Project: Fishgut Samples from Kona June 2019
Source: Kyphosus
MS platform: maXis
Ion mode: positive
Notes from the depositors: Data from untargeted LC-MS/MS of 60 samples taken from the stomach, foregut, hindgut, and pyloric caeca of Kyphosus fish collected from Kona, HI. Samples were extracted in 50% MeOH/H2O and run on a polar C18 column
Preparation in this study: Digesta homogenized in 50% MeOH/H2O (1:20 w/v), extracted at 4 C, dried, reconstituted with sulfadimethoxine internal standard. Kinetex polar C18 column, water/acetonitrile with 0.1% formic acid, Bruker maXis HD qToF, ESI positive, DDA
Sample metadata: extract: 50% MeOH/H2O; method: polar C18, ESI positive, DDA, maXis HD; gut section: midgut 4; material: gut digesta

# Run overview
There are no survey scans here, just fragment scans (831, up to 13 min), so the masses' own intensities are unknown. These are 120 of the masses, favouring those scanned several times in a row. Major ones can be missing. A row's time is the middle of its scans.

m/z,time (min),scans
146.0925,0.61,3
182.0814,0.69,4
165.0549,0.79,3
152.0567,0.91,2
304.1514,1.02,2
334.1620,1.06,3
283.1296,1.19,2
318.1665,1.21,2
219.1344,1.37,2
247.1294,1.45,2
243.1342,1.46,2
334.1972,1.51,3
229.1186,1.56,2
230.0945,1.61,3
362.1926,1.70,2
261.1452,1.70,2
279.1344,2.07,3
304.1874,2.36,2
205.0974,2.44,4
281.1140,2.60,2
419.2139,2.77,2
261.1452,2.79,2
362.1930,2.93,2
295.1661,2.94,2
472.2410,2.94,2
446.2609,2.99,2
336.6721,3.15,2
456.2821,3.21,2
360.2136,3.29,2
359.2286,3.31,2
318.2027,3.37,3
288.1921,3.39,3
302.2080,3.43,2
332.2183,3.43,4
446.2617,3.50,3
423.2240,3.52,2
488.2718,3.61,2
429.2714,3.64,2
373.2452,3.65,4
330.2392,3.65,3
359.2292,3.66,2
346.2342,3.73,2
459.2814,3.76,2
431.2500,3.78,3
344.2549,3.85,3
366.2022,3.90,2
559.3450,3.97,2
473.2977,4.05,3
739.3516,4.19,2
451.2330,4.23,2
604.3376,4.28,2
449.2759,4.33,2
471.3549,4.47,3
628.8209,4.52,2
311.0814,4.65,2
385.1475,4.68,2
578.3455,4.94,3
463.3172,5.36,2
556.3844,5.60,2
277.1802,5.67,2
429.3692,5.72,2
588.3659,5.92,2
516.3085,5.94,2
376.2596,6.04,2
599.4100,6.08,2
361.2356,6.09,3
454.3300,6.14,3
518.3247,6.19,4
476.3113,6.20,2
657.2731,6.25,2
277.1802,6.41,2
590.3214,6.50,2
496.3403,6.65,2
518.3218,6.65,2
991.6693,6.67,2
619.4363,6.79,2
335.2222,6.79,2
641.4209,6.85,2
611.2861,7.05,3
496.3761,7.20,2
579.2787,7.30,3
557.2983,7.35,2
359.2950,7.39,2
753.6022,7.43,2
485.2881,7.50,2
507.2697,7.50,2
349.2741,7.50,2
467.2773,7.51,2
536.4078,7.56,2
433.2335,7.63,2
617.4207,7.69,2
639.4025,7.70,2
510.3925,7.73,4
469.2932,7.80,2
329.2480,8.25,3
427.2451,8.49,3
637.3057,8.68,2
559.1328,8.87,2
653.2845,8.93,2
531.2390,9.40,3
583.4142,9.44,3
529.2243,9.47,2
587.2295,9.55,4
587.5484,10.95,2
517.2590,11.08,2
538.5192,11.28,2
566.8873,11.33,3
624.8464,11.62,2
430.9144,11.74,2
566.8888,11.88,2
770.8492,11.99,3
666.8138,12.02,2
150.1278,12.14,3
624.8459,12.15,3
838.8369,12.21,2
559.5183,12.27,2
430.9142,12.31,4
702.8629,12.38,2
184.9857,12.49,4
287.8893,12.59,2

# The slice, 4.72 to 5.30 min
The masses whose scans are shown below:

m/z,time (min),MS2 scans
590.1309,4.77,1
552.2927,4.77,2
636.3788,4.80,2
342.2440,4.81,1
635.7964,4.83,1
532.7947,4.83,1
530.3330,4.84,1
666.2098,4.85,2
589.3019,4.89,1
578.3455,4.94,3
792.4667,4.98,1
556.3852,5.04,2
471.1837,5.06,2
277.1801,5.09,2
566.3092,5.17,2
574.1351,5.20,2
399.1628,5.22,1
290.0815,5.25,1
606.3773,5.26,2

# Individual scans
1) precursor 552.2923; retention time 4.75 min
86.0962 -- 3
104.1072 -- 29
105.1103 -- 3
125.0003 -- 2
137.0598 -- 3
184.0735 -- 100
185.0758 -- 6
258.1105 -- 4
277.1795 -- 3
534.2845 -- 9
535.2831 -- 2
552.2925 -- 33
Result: Low-mass fragments fit 104.1072 C5H14NO+. Ranked ion formulas (unconfirmed): C25H47NO10P+ 0.48; C30H43NNaO7+ 0.33; C27H47KNO8+ 0.11. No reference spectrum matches.

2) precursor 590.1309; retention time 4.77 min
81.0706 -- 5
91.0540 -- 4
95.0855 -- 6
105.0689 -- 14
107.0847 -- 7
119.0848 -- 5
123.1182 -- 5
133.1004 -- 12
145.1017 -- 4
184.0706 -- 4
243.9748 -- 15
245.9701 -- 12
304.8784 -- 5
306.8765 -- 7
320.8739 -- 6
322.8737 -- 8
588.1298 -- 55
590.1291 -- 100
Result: Low-mass fragments fit 145.1017 C11H13+, 95.0855 C7H11+, 91.0540 C7H7+. Formula: undetermined. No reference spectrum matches.

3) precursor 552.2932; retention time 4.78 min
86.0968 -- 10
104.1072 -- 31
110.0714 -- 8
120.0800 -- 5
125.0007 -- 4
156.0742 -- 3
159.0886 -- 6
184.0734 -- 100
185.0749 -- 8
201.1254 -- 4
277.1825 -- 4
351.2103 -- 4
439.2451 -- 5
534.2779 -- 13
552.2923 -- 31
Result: Low-mass fragments fit 110.0714 C5H8N3+, 104.1072 C5H14NO+, 86.0968 C5H12N+. Formula: undetermined. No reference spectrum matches.

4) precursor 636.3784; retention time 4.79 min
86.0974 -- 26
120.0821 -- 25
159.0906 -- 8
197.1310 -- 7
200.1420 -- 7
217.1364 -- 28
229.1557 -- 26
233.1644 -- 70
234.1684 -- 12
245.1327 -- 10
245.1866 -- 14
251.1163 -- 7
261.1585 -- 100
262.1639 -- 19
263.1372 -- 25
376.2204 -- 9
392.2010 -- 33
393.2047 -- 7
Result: Best ion formula, uncertain: C32H54N5O6S+. (p = 0.61).
Structure candidates for C32H53N5O6S [M+H]+, most likely first: CCC(C)C(N)C(=O)NC(Cc1ccccc1)C(=O)NC(CCSC)C(=O)NC(CC(C)C)C(=O)NC(CC(C)C)C(=O)O (in silico) (0.05) | CCC(C)C(NC(=O)C(CCSC)NC(=O)C(NC(=O)C(NC(=O)C(N)Cc1ccccc1)C(C)CC)C(C)CC)C(=O)O (0.05) | CCC(C)C(NC(=O)C(NC(=O)C(CCSC)NC(=O)C(CC(C)C)NC(=O)C(N)Cc1ccccc1)C(C)CC)C(=O)O (0.05) | CCC(C)C(NC(=O)C(CCSC)NC(=O)C(CC(C)C)NC(=O)C(N)Cc1ccccc1)C(=O)NC(CC(C)C)C(=O)O (in silico) (0.04) | none of these (0.81)
Annotated peaks: 86.0974 C5H12N+ | 217.1364 C10H21N2OS+ | 229.1557 C11H21N2O3+ | 233.1644 C14H21N2O+ | 245.1866 C12H25N2O3+ | 261.1585 C13H19N5O+• | 376.2204 C15H30N5O6+ | 392.2010 C20H30N3O3S+

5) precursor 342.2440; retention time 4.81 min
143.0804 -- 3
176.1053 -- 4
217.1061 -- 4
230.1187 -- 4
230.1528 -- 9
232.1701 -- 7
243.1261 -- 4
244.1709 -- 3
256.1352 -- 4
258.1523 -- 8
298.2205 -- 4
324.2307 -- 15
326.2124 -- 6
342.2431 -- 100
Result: Ion formula C22H32NO2+; adduct and structure open. A better scan would help confirm this.

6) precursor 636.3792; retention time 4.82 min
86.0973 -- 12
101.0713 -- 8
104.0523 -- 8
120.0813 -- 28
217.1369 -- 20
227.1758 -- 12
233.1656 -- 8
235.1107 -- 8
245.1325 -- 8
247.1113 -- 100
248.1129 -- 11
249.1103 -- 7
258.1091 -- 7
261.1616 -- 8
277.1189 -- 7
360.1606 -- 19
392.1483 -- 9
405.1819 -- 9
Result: Tentatively CCC(C)C(NC(=O)C(CCSC)NC(=O)C(NC(=O)C(NC(=O)C(N)Cc1ccccc1)C(C)CC)C(C)CC)C(=O)O or a related isomer (C32H53N5O6S, [M+H]+). (p = 0.50).
Structure candidates for C32H53N5O6S [M+H]+, most likely first: CCC(C)C(NC(=O)C(CCSC)NC(=O)C(NC(=O)C(NC(=O)C(N)Cc1ccccc1)C(C)CC)C(C)CC)C(=O)O (0.15) | CCC(C)C(NC(=O)C(NC(=O)C(CCSC)NC(=O)C(CC(C)C)NC(=O)C(N)Cc1ccccc1)C(C)CC)C(=O)O (0.10) | CCC(C)C(NC(=O)C(CC(C)C)NC(=O)C(CC(C)C)NC(=O)C(CCSC)NC(=O)C(N)Cc1ccccc1)C(=O)O (0.03) | CCC(C)C(NC(=O)C(N)CCSC)C(=O)NC(CC(C)C)C(=O)NC(Cc1ccccc1)C(=O)NC(CC(C)C)C(=O)O (in silico) (0.03) | none of these (0.69)
Annotated peaks: 86.0973 C5H12N+ | 101.0713 C4H9N2O+ | 104.0523 C4H10NS+ | 217.1369 C10H21N2OS+ | 227.1758 C12H23N2O2+ | 233.1656 C14H21N2O+ | 235.1107 C9H19N2O3S+ | 258.1091 C10H16N3O5+ | 277.1189 C14H17N2O4+ | 405.1819 C16H29N4O6S+

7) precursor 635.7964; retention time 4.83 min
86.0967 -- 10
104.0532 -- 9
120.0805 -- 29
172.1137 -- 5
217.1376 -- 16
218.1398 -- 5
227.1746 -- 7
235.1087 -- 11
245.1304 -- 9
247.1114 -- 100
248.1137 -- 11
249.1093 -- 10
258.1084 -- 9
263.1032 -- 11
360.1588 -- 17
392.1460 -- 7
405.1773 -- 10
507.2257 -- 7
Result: Low-mass fragments fit 86.0967 C5H12N+. Formula: undetermined. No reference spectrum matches.

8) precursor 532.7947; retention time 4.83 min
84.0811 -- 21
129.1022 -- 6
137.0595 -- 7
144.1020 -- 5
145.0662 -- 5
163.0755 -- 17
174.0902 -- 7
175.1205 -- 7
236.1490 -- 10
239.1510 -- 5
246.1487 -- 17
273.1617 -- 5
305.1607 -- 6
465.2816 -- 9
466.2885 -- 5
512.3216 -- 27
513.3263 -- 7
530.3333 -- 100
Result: Low-mass fragments fit 129.1022 C6H13N2O+, 84.0811 C5H10N+. Formula: undetermined. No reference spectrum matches.

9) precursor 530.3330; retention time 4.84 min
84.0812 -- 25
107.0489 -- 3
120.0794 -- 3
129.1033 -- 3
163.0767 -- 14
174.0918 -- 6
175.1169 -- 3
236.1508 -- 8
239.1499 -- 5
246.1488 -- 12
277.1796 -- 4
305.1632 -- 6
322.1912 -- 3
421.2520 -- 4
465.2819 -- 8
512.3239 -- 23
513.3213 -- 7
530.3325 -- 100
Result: Low-mass fragments fit 107.0489 C7H7O+, 84.0812 C5H10N+. Formula: undetermined. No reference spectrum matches.

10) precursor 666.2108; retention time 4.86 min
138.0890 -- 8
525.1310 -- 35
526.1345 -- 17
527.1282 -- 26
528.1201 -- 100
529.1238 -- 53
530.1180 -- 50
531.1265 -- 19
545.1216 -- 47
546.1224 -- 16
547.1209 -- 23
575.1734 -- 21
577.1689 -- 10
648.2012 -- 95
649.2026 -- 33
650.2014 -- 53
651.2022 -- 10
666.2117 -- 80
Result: Best formula C31H29F2N7O8 as [M+H]+; not identified further.
Annotated peaks: 527.1282 C26H21F2N2O8+ | 529.1238 C26H19N5O8+• | 575.1734 C30H25F2N4O6+ | 648.2012 C31H28F2N7O7+ | 666.2117 precursor

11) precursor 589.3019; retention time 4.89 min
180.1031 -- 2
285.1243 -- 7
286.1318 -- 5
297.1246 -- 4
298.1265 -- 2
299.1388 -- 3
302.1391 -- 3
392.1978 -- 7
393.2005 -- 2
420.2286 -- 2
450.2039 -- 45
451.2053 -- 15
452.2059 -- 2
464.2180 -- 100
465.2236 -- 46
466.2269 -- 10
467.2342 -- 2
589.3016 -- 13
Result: C33H41N4O6+; most likely C33H40N4O6 as [M+H]+. No structure assigned. (p = 0.99). Likely class: Tetrapyrroles and derivatives.
Structure candidates for C33H40N4O6 [M+H]+, most likely first: CC=C1C(=CC2=NC(=Cc3[nH]c(CC4NC(=O)C(CC)=C4C)c(C)c3CCC(=O)O)C(CCC(=O)O)=C2C)NC(=O)C1C (in silico) (0.13) | none of these (0.87)
Annotated peaks: 285.1243 C16H17N2O3+ | 297.1246 C17H17N2O3+ | 392.1978 C23H26N3O3+ | 464.2180 C26H30N3O5+ | 589.3016 precursor

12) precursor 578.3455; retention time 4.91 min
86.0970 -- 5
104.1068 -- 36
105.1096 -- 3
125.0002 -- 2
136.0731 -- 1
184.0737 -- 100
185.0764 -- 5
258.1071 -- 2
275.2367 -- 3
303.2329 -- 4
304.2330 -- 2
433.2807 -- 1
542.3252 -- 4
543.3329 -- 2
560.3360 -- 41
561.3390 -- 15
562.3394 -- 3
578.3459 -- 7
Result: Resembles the [M+H]+ spectrum of LPC 18:2 (m/z 520.3398); the precursor differs by +C2H2O2. (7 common, 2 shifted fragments) That gives C28H52NO9P ([M+H]+).
Annotated peaks: 86.0970 C5H12N+ | 104.1068 C5H14NO+ | 125.0002 C2H6O4P+ | 184.0737 C5H15NO4P+ | 560.3360 C28H51NO8P+ | 578.3459 precursor

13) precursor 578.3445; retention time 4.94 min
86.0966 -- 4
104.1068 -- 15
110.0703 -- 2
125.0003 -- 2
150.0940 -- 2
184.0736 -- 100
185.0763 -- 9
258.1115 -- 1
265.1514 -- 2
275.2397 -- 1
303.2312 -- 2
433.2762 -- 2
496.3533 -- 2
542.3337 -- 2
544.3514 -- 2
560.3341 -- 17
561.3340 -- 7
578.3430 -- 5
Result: Level 3: related to LPC 18:2, with +C2H2O2 (+58.0055 Da). (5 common, 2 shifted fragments) So [M+H]+ of C28H52NO9P. The link is tentative.
Annotated peaks: 86.0966 C5H12N+ | 104.1068 C5H14NO+ | 125.0003 C2H6O4P+ | 184.0736 C5H15NO4P+ | 560.3341 C28H51NO8P+ | 578.3430 precursor

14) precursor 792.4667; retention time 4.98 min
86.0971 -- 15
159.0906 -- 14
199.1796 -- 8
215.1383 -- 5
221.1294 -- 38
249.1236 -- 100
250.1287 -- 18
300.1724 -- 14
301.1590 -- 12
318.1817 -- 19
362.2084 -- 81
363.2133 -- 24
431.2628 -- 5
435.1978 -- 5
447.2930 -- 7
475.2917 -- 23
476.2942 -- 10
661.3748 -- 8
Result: Best ion formula, uncertain: C42H62N7O8+. (p = 0.80).
Annotated peaks: 86.0971 C5H12N+ | 215.1383 C10H19N2O3+ | 221.1294 C12H17N2O2+ | 249.1236 C13H17N2O3+ | 300.1724 C19H24O3+• | 301.1590 C22H21O+ | 318.1817 C17H24N3O3+ | 435.1978 C19H27N6O6+ | 447.2930 C19H39N6O6+ | 475.2917 C25H39N4O5+

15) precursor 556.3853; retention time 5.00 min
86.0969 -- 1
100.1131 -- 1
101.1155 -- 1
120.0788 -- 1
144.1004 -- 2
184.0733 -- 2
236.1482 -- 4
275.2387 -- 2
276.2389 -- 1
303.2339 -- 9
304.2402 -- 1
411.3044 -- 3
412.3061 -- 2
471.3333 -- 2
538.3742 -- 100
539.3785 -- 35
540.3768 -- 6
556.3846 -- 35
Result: Best ion formula, uncertain: C30H54NO8+. (p = 0.69).
Annotated peaks: 538.3742 C30H52NO7+ | 556.3846 precursor

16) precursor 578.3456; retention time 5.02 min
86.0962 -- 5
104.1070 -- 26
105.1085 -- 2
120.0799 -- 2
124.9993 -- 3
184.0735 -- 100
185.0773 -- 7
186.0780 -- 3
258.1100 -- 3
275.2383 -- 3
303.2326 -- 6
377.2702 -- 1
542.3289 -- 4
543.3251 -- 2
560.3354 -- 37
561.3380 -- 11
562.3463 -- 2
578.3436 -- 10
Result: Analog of LPC 18:2; mass difference +58.0055, +C2H2O2. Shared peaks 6, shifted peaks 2. Formula C28H52NO9P, [M+H]+. Treat the relationship as a lead only.
Annotated peaks: 86.0962 C5H12N+ | 104.1070 C5H14NO+ | 124.9993 C2H6O4P+ | 184.0735 C5H15NO4P+ | 560.3354 C28H51NO8P+ | 578.3436 precursor

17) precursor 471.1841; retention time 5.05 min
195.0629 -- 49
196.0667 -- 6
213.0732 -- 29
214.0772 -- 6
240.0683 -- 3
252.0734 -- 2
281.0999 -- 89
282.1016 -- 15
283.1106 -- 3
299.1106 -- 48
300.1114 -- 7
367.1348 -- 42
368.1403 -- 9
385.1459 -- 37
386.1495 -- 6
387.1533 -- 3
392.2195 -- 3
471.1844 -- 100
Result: Likely CC(O)CC(=O)OC(C)CC(=O)OC(C)CC(=O)OC(C)CC(=O)OC(C)CC(=O)O (C20H32O11, [M+Na]+). (p = 0.77). Likely class: Carboxylic acids and derivatives.
Structure candidates for C20H32O11 [M+Na]+, most likely first: CC(O)CC(=O)OC(C)CC(=O)OC(C)CC(=O)OC(C)CC(=O)OC(C)CC(=O)O (0.77) | none of these (0.23)
Annotated peaks: 195.0629 C8H12NaO4+ | 213.0732 C8H14NaO5+ | 281.0999 C12H18NaO6+ | 299.1106 C12H20NaO7+ | 385.1459 C16H26NaO9+ | 471.1844 precursor

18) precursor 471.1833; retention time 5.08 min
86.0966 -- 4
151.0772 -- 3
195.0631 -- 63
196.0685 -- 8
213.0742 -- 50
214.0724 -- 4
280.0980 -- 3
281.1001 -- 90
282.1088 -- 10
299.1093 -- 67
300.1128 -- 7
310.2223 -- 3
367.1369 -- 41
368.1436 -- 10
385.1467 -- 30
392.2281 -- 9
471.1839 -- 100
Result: Likely CC(O)CC(=O)OC(C)CC(=O)OC(C)CC(=O)OC(C)CC(=O)OC(C)CC(=O)O (C20H32O11, [M+Na]+). (p = 0.77). Likely class: Carboxylic acids and derivatives.
Structure candidates for C20H32O11 [M+Na]+, most likely first: CC(O)CC(=O)OC(C)CC(=O)OC(C)CC(=O)OC(C)CC(=O)OC(C)CC(=O)O (0.77) | none of these (0.23)
Annotated peaks: 195.0631 C8H12NaO4+ | 213.0742 C8H14NaO5+ | 281.1001 C12H18NaO6+ | 282.1088 C14H18O6+• | 299.1093 C12H20NaO7+ | 367.1369 C16H24NaO8+ | 368.1436 C16H25NaO8+• | 385.1467 C16H26NaO9+ | 471.1839 precursor

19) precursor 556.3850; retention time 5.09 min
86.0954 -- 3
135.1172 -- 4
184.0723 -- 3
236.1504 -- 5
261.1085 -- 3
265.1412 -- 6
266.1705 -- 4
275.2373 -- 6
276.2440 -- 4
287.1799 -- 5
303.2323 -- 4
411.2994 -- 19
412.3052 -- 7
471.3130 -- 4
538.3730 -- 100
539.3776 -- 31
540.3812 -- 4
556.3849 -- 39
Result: Best ion formula, uncertain: C30H54NO8+. (p = 0.69).
Annotated peaks: 275.2373 C19H31O+ | 287.1799 C22H23+ | 303.2323 C20H31O2+ | 411.2994 C23H41NO5+• | 538.3730 C30H52NO7+ | 556.3849 precursor

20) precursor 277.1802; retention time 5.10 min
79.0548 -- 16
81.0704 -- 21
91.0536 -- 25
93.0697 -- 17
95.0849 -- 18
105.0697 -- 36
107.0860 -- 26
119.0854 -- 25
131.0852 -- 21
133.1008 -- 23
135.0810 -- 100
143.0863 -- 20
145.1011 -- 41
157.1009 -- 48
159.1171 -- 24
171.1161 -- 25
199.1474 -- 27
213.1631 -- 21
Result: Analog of Glechomafuran (Cc1coc2c1CC1OC1(C)CCC1OC1(C)C2); mass difference +28.0313, +C2H4. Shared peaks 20, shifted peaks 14. That gives C17H24O3 ([M+H]+). Treat the relationship as a lead only.
Annotated peaks: 79.0548 C6H7+ | 81.0704 C6H9+ | 91.0536 C7H7+ | 93.0697 C7H9+ | 95.0849 C7H11+ | 105.0697 C8H9+ | 107.0860 C8H11+ | 119.0854 C9H11+ | 131.0852 C10H11+ | 133.1008 C10H13+ | 135.0810 C9H11O+ | 143.0863 C11H11+ | 145.1011 C11H13+ | 157.1009 C12H13+ | 159.1171 C12H15+ | 171.1161 C13H15+ | 199.1474 C15H19+ | 213.1631 C16H21+

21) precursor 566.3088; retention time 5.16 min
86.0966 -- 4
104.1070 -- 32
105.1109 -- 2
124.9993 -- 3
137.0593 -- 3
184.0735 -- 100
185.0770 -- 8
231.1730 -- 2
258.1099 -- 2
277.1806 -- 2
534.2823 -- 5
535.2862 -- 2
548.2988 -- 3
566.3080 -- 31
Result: Best ion formula, uncertain: C26H49NO10P+. (p = 0.63).
Annotated peaks: 104.1070 C5H14NO+ | 184.0735 C5H15NO4P+ | 534.2823 C25H45NO9P+ | 566.3080 precursor

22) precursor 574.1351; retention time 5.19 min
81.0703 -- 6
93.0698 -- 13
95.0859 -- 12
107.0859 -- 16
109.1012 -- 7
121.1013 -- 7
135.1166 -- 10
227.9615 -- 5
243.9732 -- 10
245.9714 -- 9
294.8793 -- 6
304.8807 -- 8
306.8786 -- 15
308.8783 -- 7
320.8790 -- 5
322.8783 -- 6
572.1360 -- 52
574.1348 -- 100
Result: Low-mass fragments fit 135.1166 C10H15+, 121.1013 C9H13+, 109.1012 C8H13+, 107.0859 C8H11+, 95.0859 C7H11+, 93.0698 C7H9+, 81.0703 C6H9+. Formula: undetermined. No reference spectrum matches.

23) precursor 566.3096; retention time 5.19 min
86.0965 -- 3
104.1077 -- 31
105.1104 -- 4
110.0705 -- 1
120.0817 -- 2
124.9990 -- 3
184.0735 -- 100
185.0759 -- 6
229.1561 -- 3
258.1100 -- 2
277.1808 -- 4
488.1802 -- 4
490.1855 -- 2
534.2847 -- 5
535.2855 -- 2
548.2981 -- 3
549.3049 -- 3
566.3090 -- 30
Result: Best ion formula, uncertain: C26H49NO10P+. (p = 0.63).
Annotated peaks: 104.1077 C5H14NO+ | 184.0735 C5H15NO4P+ | 277.1808 C17H25O3+ | 534.2847 C25H45NO9P+ | 566.3090 precursor

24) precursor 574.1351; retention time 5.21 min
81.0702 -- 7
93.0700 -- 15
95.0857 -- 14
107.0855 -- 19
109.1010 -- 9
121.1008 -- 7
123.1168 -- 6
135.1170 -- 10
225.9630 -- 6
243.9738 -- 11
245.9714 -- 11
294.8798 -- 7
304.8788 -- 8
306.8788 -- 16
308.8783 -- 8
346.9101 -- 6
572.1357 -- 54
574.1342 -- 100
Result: Low-mass fragments fit 135.1170 C10H15+, 123.1168 C9H15+, 121.1008 C9H13+, 109.1010 C8H13+, 107.0855 C8H11+, 95.0857 C7H11+, 93.0700 C7H9+, 81.0702 C6H9+. Formula: undetermined. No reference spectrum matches.

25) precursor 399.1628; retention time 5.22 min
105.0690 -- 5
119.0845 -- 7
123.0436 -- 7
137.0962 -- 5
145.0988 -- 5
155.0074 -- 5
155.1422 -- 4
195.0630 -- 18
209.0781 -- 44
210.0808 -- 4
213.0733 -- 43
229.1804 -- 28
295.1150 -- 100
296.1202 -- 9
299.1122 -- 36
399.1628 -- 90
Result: C17H28NaO9+; most likely C17H28O9 as [M+Na]+. No structure assigned. (p = 0.97). Likely class: Carboxylic acids and derivatives.
Structure candidates for C17H28O9 [M+Na]+, most likely first: COC(=O)CC(C)OC(=O)CC(C)OC(=O)CC(C)OC(=O)CC(C)O (in silico) (0.20) | none of these (0.80)
Annotated peaks: 105.0690 C8H9+ | 123.0436 C7H7O2+ | 137.0962 C9H13O+ | 155.1422 C10H19O+ | 195.0630 C8H12NaO4+ | 209.0781 C9H14NaO4+ | 213.0733 C8H14NaO5+ | 229.1804 C13H25O3+ | 295.1150 C13H20NaO6+ | 299.1122 C14H19O7+ | 399.1628 precursor

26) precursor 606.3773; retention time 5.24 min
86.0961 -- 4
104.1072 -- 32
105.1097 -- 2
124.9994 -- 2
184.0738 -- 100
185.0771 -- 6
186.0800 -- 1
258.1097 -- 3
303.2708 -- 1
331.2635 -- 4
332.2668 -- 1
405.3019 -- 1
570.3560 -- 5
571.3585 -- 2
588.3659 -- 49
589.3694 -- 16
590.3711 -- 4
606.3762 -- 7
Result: Neutral losses: H2O to 588.3659. Low-mass fragments fit 104.1072 C5H14NO+. Formula: undetermined. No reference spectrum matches.

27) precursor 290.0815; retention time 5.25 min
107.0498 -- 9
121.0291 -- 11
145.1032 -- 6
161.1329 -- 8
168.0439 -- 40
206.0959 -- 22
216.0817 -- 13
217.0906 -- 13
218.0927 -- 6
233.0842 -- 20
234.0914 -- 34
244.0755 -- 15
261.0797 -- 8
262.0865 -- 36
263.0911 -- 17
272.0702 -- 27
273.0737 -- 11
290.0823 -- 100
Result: Ion formula C18H12NO3+; adduct and structure open. (p = 1.00).
Annotated peaks: 121.0291 C7H5O2+ | 168.0439 C11H6NO+ | 206.0959 C15H12N+ | 216.0817 C16H10N+ | 233.0842 C16H11NO+• | 234.0914 C16H12NO+ | 244.0755 C17H10NO+ | 262.0865 C17H12NO2+ | 272.0702 C18H10NO2+ | 290.0823 precursor

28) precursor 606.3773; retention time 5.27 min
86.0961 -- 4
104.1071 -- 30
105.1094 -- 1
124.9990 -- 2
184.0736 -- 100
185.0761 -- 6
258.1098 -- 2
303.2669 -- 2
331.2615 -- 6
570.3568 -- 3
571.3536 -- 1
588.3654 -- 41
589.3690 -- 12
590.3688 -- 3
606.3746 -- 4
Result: Neutral losses: H2O to 588.3654. Low-mass fragments fit 104.1071 C5H14NO+. Ranked ion formulas (unconfirmed): C35H53NNaO6+ 0.35. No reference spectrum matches.

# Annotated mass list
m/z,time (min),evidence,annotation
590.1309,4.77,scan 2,unknown
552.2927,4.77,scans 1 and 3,unknown
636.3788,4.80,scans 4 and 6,"tentatively CCC(C)C(NC(=O)C(CCSC)NC(=O)C(NC(=O)C(NC(=O)C(N)Cc1ccccc1)C(C)CC)C(C)CC)C(=O)O or an isomer, C32H53N5O6S [M+H]+"
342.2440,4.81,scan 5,probably C22H32NO2+
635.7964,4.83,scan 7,unknown
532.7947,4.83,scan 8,unknown
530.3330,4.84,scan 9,unknown
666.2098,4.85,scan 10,probably C31H29F2N7O8 [M+H]+
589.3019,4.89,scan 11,probably C33H40N4O6 [M+H]+
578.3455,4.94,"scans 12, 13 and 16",probably C28H52NO9P [M+H]+
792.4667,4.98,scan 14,tentatively C42H62N7O8+
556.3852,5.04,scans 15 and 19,tentatively C30H54NO8+
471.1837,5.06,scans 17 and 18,"likely CC(O)CC(=O)OC(C)CC(=O)OC(C)CC(=O)OC(C)CC(=O)OC(C)CC(=O)O, C20H32O11 [M+Na]+"
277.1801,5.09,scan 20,probably C17H24O3 [M+H]+
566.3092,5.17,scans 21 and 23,tentatively C26H49NO10P+
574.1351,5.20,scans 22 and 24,unknown
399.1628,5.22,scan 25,probably C17H28O9 [M+Na]+
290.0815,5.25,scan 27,C18H12NO3+
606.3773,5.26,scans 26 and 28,unknown